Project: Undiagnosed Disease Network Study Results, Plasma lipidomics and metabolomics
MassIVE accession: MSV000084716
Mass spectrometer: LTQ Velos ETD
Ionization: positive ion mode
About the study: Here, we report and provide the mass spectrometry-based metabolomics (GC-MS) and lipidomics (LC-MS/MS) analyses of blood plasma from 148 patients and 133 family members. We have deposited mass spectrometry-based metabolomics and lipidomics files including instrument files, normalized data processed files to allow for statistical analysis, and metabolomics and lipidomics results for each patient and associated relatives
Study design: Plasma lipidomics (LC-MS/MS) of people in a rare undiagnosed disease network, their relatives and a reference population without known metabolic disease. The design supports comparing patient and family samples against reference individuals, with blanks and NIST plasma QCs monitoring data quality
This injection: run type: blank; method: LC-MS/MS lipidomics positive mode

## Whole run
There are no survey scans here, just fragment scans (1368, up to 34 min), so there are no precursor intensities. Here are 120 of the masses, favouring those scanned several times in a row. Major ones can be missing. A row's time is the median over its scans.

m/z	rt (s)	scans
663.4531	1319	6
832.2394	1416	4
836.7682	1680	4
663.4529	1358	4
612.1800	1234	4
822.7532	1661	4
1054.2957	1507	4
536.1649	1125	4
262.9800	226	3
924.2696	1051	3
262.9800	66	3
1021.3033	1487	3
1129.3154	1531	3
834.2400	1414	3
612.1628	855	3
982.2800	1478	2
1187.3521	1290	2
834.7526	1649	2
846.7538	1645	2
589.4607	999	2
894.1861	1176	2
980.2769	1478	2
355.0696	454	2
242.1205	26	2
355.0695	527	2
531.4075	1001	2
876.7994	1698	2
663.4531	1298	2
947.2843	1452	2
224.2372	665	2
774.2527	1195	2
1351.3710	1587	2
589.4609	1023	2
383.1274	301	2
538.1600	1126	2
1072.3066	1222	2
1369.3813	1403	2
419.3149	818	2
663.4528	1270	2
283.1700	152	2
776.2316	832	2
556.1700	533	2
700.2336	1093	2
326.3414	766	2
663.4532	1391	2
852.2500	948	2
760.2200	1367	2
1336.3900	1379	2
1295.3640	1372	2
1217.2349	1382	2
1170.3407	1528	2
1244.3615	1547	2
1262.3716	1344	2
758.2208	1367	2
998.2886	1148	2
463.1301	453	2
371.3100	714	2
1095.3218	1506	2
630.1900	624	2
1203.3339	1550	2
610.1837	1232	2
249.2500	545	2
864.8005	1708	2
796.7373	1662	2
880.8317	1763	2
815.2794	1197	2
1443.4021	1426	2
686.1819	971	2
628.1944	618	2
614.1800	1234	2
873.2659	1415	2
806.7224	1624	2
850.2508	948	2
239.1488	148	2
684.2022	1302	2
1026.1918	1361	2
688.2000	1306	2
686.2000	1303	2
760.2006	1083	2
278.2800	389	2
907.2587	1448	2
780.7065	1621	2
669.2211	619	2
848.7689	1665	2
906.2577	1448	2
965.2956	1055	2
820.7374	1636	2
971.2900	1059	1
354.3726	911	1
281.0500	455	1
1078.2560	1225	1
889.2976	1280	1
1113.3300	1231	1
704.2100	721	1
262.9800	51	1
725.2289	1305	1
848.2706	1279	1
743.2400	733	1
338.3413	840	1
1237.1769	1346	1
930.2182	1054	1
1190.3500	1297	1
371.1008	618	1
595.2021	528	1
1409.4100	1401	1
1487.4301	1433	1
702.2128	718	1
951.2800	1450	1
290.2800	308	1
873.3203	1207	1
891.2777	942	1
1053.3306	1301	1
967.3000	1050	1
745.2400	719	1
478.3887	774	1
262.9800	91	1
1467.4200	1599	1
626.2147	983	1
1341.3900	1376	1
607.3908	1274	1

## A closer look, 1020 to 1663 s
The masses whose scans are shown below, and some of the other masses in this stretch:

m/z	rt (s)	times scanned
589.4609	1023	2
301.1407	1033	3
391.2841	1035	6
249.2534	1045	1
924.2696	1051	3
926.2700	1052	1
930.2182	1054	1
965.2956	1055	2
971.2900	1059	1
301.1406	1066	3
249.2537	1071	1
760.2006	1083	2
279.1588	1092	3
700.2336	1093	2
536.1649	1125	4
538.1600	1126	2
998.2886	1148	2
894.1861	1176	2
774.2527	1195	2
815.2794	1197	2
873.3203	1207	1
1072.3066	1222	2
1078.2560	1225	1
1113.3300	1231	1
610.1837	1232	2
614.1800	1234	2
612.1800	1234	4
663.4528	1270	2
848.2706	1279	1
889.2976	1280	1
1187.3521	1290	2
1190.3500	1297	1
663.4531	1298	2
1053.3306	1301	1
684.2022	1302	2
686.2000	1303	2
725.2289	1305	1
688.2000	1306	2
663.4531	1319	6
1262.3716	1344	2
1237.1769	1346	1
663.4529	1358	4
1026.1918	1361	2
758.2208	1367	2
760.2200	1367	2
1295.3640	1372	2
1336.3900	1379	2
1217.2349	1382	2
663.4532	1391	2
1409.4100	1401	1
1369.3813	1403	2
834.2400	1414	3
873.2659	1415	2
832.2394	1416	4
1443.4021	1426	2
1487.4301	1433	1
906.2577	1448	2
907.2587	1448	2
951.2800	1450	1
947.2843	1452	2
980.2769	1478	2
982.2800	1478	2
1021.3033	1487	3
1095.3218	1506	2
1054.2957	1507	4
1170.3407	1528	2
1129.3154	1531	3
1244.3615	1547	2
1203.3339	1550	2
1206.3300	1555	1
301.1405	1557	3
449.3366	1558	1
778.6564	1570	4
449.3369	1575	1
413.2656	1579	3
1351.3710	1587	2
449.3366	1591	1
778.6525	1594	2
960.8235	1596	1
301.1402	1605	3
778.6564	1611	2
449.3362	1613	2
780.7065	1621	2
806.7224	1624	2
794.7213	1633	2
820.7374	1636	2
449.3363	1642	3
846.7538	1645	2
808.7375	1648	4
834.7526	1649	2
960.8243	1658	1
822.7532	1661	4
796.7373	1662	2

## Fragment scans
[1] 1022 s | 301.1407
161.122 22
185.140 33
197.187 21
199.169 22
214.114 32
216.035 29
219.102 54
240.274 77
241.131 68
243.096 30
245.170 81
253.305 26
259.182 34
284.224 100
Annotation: Ion formula C16H22NaO4+; adduct and structure open. Another ion of the same compound would help confirm this. Much of the strong signal is not assigned to this ion.

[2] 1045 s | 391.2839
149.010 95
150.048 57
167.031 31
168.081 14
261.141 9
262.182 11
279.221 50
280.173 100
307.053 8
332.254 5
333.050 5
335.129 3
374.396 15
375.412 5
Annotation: Ion formula probably C24H39O4+. A better scan would help confirm this. Much of the strong signal is not assigned to this ion.

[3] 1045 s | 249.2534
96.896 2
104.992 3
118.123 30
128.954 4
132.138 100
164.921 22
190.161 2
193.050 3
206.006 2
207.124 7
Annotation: Low-mass fragments fit 132.138 C7H18NO+, 118.123 C6H16NO+.

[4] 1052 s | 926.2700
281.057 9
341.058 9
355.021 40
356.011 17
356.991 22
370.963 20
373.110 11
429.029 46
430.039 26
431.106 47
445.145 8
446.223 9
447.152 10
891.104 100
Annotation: Reads as siloxane background ion. A better scan would help confirm this.

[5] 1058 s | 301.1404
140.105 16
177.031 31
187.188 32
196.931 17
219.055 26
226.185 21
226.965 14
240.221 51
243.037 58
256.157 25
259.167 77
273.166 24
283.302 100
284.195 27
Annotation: Ion formula C16H22NaO4+; adduct and structure open. Another ion of the same compound would help confirm this. Much of the strong signal is not assigned to this ion.

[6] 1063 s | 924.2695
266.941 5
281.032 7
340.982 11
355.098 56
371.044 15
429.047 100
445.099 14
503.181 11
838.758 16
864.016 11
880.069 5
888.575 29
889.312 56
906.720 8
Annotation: Reads as siloxane background ion. A better scan would help confirm this.

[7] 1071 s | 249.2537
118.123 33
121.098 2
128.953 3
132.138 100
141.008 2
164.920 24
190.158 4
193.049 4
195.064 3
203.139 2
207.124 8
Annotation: Low-mass fragments fit 132.138 C7H18NO+, 118.123 C6H16NO+.

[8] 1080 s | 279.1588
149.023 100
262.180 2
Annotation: C16H23O4+; most likely C16H22O4 as [M+H]+. No structure assigned.
Assigned peaks: 149.023: C8H5O3+

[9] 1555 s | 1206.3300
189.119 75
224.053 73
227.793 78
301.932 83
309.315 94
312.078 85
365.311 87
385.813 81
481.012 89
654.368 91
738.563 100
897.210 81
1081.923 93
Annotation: Reads as siloxane background ion. A better scan would help confirm this.

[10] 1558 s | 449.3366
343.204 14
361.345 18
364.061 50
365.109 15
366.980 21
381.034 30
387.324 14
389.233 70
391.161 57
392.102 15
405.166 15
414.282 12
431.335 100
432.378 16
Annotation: Ion formula probably C26H45N2O4+. A better scan would help confirm this. Much of the strong signal is not assigned to this ion.

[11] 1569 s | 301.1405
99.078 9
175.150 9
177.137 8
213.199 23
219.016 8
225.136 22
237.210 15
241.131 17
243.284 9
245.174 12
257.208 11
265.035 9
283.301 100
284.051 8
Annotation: Ion formula probably C16H22NaO4+. A better scan would help confirm this. Much of the strong signal is not assigned to this ion.

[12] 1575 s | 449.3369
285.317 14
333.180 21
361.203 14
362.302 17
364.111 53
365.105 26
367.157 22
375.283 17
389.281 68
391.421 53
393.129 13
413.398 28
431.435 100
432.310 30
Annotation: Ion formula probably C26H45N2O4+. Much of the strong signal is not assigned to this ion.

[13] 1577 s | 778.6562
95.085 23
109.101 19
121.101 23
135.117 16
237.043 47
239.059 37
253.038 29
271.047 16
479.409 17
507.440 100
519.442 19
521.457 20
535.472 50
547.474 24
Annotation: Low-mass fragments fit 135.117 C10H15+, 121.101 C9H13+, 109.101 C8H13+, 95.085 C7H11+.

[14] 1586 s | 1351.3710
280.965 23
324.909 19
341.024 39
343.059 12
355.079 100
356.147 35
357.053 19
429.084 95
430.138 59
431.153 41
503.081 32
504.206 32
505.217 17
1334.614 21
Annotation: Reads as siloxane background ion. A better scan would help confirm this.

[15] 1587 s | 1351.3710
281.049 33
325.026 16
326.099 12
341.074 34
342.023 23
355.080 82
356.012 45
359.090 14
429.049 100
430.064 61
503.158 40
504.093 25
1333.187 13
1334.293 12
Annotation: Reads as siloxane background ion. A better scan would help confirm this.

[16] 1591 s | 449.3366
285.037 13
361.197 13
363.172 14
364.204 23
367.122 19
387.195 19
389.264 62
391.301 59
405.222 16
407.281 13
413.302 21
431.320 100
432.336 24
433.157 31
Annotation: Ion formula probably C26H45N2O4+. Much of the strong signal is not assigned to this ion.

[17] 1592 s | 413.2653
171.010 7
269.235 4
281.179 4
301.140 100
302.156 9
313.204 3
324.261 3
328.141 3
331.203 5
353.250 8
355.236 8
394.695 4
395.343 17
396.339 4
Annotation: Ion formula probably C24H38NaO4+.
Assigned peaks: 353.250: C24H33O2+; 301.140: C16H22NaO4+
Candidates for C24H38O4 [M+Na]+, with the chance of each: 0.07 Dioctyl Phthalate, CCCCCCCCOC(=O)c1ccccc1C(=O)OCCCCCCCC; 0.05 Diisooctyl phthalate, CC(C)CCCCCOC(=O)c1ccccc1C(=O)OCCCCCC(C)C; 0.03 CCCCCCC(C)OC(=O)c1ccccc1C(=O)OC(C)CCCCCC; 0.85 none of these

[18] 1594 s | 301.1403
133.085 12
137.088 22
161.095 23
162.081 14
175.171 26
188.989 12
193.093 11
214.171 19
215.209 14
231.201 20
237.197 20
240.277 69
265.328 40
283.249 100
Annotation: Ion formula probably C16H22NaO4+. A better scan would help confirm this. Much of the strong signal is not assigned to this ion.

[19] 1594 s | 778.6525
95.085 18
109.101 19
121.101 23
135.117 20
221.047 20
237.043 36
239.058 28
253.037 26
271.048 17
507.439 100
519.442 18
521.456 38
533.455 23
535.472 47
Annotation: Low-mass fragments fit 135.117 C10H15+, 121.101 C9H13+, 109.101 C8H13+, 95.085 C7H11+.

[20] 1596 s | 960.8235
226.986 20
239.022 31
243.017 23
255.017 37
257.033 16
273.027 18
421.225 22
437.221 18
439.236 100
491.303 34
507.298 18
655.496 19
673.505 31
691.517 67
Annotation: No annotation.

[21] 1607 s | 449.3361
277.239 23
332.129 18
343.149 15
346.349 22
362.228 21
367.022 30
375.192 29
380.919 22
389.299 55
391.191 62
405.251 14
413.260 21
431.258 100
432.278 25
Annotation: Ion formula probably C26H45N2O4+. A better scan would help confirm this. Much of the strong signal is not assigned to this ion.

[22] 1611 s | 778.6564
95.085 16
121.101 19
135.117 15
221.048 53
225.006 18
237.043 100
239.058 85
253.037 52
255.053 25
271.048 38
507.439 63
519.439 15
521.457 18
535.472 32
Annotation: Low-mass fragments fit 135.117 C10H15+, 121.101 C9H13+, 95.085 C7H11+.

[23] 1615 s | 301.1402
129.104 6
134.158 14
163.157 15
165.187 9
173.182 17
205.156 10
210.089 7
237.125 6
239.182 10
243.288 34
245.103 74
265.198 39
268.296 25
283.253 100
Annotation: Ion formula C16H22NaO4+; adduct and structure open. Another ion of the same compound would help confirm this. Much of the strong signal is not assigned to this ion.

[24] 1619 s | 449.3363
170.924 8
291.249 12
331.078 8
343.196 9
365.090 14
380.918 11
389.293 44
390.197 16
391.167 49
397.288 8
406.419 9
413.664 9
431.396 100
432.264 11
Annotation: Ion formula probably C26H45N2O4+. A better scan would help confirm this. Much of the strong signal is not assigned to this ion.

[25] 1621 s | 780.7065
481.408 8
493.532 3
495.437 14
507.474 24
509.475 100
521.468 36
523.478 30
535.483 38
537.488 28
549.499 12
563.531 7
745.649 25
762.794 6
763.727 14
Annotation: Ion formula C48H94NO6+; adduct and structure open. A better scan would help confirm this.

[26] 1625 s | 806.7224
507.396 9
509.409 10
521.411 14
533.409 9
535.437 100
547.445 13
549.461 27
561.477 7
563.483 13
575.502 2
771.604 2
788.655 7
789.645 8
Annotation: Ion formula probably C50H96NO6+.
Assigned peaks: 535.437: C33H59O5+; 521.411: C31H55NO5+•

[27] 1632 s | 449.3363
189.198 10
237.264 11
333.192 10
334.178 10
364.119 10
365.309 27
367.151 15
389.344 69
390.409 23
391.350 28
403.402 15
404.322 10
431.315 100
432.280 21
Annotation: Ion formula probably C26H45N2O4+. A better scan would help confirm this. Much of the strong signal is not assigned to this ion.

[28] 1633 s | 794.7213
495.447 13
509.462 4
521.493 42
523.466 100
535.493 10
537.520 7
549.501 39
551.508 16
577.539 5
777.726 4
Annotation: Ion formula C49H96NO6+; adduct and structure open.

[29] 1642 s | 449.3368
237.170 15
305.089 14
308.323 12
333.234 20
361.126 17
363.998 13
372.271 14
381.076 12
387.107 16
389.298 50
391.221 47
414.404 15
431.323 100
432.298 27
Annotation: Ion formula probably C26H45N2O4+.

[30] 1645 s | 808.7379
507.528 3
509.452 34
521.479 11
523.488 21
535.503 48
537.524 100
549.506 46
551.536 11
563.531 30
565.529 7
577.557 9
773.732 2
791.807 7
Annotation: Ion formula probably C50H98NO6+. Class: Glycerolipids.
Assigned peaks: 577.557: C38H73O3+; 551.536: C36H71O3+; 537.524: C35H69O3+; 509.452: C32H61O4+

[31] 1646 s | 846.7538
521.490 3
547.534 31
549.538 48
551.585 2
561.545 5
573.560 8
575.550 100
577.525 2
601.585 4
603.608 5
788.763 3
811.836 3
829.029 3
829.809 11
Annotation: Ion formula C53H100NO6+; adduct and structure open. A better scan would help confirm this.

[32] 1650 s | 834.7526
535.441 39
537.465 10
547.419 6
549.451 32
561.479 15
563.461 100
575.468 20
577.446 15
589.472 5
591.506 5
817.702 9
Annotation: Ion formula probably C52H100NO6+. Much of the strong signal is not assigned to this ion.

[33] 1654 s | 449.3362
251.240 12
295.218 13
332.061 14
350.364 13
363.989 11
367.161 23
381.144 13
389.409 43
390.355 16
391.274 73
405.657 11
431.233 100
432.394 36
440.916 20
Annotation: Ion formula probably C26H45N2O4+. A better scan would help confirm this. Much of the strong signal is not assigned to this ion.

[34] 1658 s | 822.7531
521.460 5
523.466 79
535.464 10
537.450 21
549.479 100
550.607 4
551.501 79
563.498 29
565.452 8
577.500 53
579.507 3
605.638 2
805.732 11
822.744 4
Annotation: Ion formula C51H100NO6+; adduct and structure open. Class: Glycerolipids. A better scan would help confirm this.
Assigned peaks: 822.744: precursor; 805.732: C51H97O6+ (loss of NH3); 551.501: C35H67O4+; 549.479: C34H63NO4+•; 537.450: C33H61O5+; 521.460: C33H61O4+

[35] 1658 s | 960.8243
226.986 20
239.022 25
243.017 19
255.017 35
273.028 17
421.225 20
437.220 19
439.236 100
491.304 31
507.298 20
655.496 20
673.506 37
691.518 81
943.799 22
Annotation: Precursor loses NH3 to 943.799.

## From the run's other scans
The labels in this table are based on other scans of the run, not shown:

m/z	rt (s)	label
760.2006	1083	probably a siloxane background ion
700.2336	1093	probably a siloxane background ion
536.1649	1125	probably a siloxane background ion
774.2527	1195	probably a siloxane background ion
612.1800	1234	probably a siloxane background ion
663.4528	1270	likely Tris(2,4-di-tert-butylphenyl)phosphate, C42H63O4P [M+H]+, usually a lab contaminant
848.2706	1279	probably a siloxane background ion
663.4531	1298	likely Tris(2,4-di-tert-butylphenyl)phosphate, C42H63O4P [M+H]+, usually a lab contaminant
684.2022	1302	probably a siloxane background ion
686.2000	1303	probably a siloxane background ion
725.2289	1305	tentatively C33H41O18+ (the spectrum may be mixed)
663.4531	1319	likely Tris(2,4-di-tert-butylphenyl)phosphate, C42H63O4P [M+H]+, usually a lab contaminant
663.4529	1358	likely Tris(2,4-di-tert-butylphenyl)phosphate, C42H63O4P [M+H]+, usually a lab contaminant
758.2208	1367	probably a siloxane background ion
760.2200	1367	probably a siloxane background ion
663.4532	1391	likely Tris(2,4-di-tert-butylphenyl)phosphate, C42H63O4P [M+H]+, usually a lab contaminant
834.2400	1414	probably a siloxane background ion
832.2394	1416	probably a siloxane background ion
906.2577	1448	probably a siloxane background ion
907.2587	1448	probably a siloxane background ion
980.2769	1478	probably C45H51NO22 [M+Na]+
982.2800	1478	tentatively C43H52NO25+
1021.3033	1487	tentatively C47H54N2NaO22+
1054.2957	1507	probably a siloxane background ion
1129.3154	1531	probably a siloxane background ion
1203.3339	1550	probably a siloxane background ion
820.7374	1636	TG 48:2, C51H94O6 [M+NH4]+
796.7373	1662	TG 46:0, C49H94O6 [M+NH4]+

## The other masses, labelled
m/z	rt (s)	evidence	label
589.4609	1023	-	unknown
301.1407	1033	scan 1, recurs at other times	probably C16H22NaO4+ (the spectrum may be mixed) (perhaps background, or a peak's tail)
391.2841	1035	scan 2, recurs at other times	tentatively C24H39O4+ (the spectrum may be mixed) (perhaps background, or a peak's tail)
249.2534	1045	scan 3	unknown
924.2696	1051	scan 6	probably a siloxane background ion
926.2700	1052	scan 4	probably a siloxane background ion
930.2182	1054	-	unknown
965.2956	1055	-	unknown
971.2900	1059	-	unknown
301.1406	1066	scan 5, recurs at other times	probably C16H22NaO4+ (the spectrum may be mixed) (perhaps background, or a peak's tail)
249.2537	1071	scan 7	unknown
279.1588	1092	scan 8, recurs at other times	probably C16H22O4 [M+H]+ (perhaps background, or a peak's tail)
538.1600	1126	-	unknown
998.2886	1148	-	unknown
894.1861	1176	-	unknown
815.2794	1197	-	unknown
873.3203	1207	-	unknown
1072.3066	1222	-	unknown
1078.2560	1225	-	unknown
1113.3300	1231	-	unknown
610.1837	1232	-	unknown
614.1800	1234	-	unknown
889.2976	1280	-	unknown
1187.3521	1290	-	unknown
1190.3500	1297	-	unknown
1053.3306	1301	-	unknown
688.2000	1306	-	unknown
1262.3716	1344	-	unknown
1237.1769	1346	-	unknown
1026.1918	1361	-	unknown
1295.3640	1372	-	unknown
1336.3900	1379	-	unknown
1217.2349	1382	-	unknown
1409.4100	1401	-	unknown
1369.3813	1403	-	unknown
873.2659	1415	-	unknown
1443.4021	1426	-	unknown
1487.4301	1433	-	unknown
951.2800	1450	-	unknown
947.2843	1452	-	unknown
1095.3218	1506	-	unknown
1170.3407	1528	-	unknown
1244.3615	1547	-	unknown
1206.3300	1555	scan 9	probably a siloxane background ion
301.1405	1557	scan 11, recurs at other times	tentatively C16H22NaO4+ (the spectrum may be mixed) (perhaps background, or a peak's tail)
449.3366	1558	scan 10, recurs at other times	tentatively C26H45N2O4+ (the spectrum may be mixed) (perhaps background, or a peak's tail)
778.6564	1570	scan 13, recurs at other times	unknown (perhaps background, or a peak's tail)
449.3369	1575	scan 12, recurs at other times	tentatively C26H45N2O4+ (the spectrum may be mixed) (perhaps background, or a peak's tail)
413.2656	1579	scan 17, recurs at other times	tentatively C24H38NaO4+ (perhaps background, or a peak's tail)
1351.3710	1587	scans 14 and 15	probably a siloxane background ion
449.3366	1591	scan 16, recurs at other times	tentatively C26H45N2O4+ (the spectrum may be mixed) (perhaps background, or a peak's tail)
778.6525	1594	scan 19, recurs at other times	unknown (perhaps background, or a peak's tail)
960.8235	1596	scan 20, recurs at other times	unknown (perhaps background, or a peak's tail)
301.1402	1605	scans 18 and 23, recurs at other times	tentatively C16H22NaO4+ (the spectrum may be mixed) (perhaps background, or a peak's tail)
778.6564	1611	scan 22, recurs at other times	unknown (perhaps background, or a peak's tail)
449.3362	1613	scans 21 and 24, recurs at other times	tentatively C26H45N2O4+ (the spectrum may be mixed) (perhaps background, or a peak's tail)
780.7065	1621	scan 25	probably C48H94NO6+
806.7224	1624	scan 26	tentatively C50H96NO6+
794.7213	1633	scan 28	probably C49H96NO6+
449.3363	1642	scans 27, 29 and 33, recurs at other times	tentatively C26H45N2O4+ (the spectrum may be mixed) (perhaps background, or a peak's tail)
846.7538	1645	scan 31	probably C53H100NO6+
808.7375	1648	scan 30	tentatively C50H98NO6+
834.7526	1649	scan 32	tentatively C52H100NO6+ (the spectrum may be mixed)
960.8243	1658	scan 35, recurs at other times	unknown (perhaps background, or a peak's tail)
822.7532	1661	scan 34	probably C51H100NO6+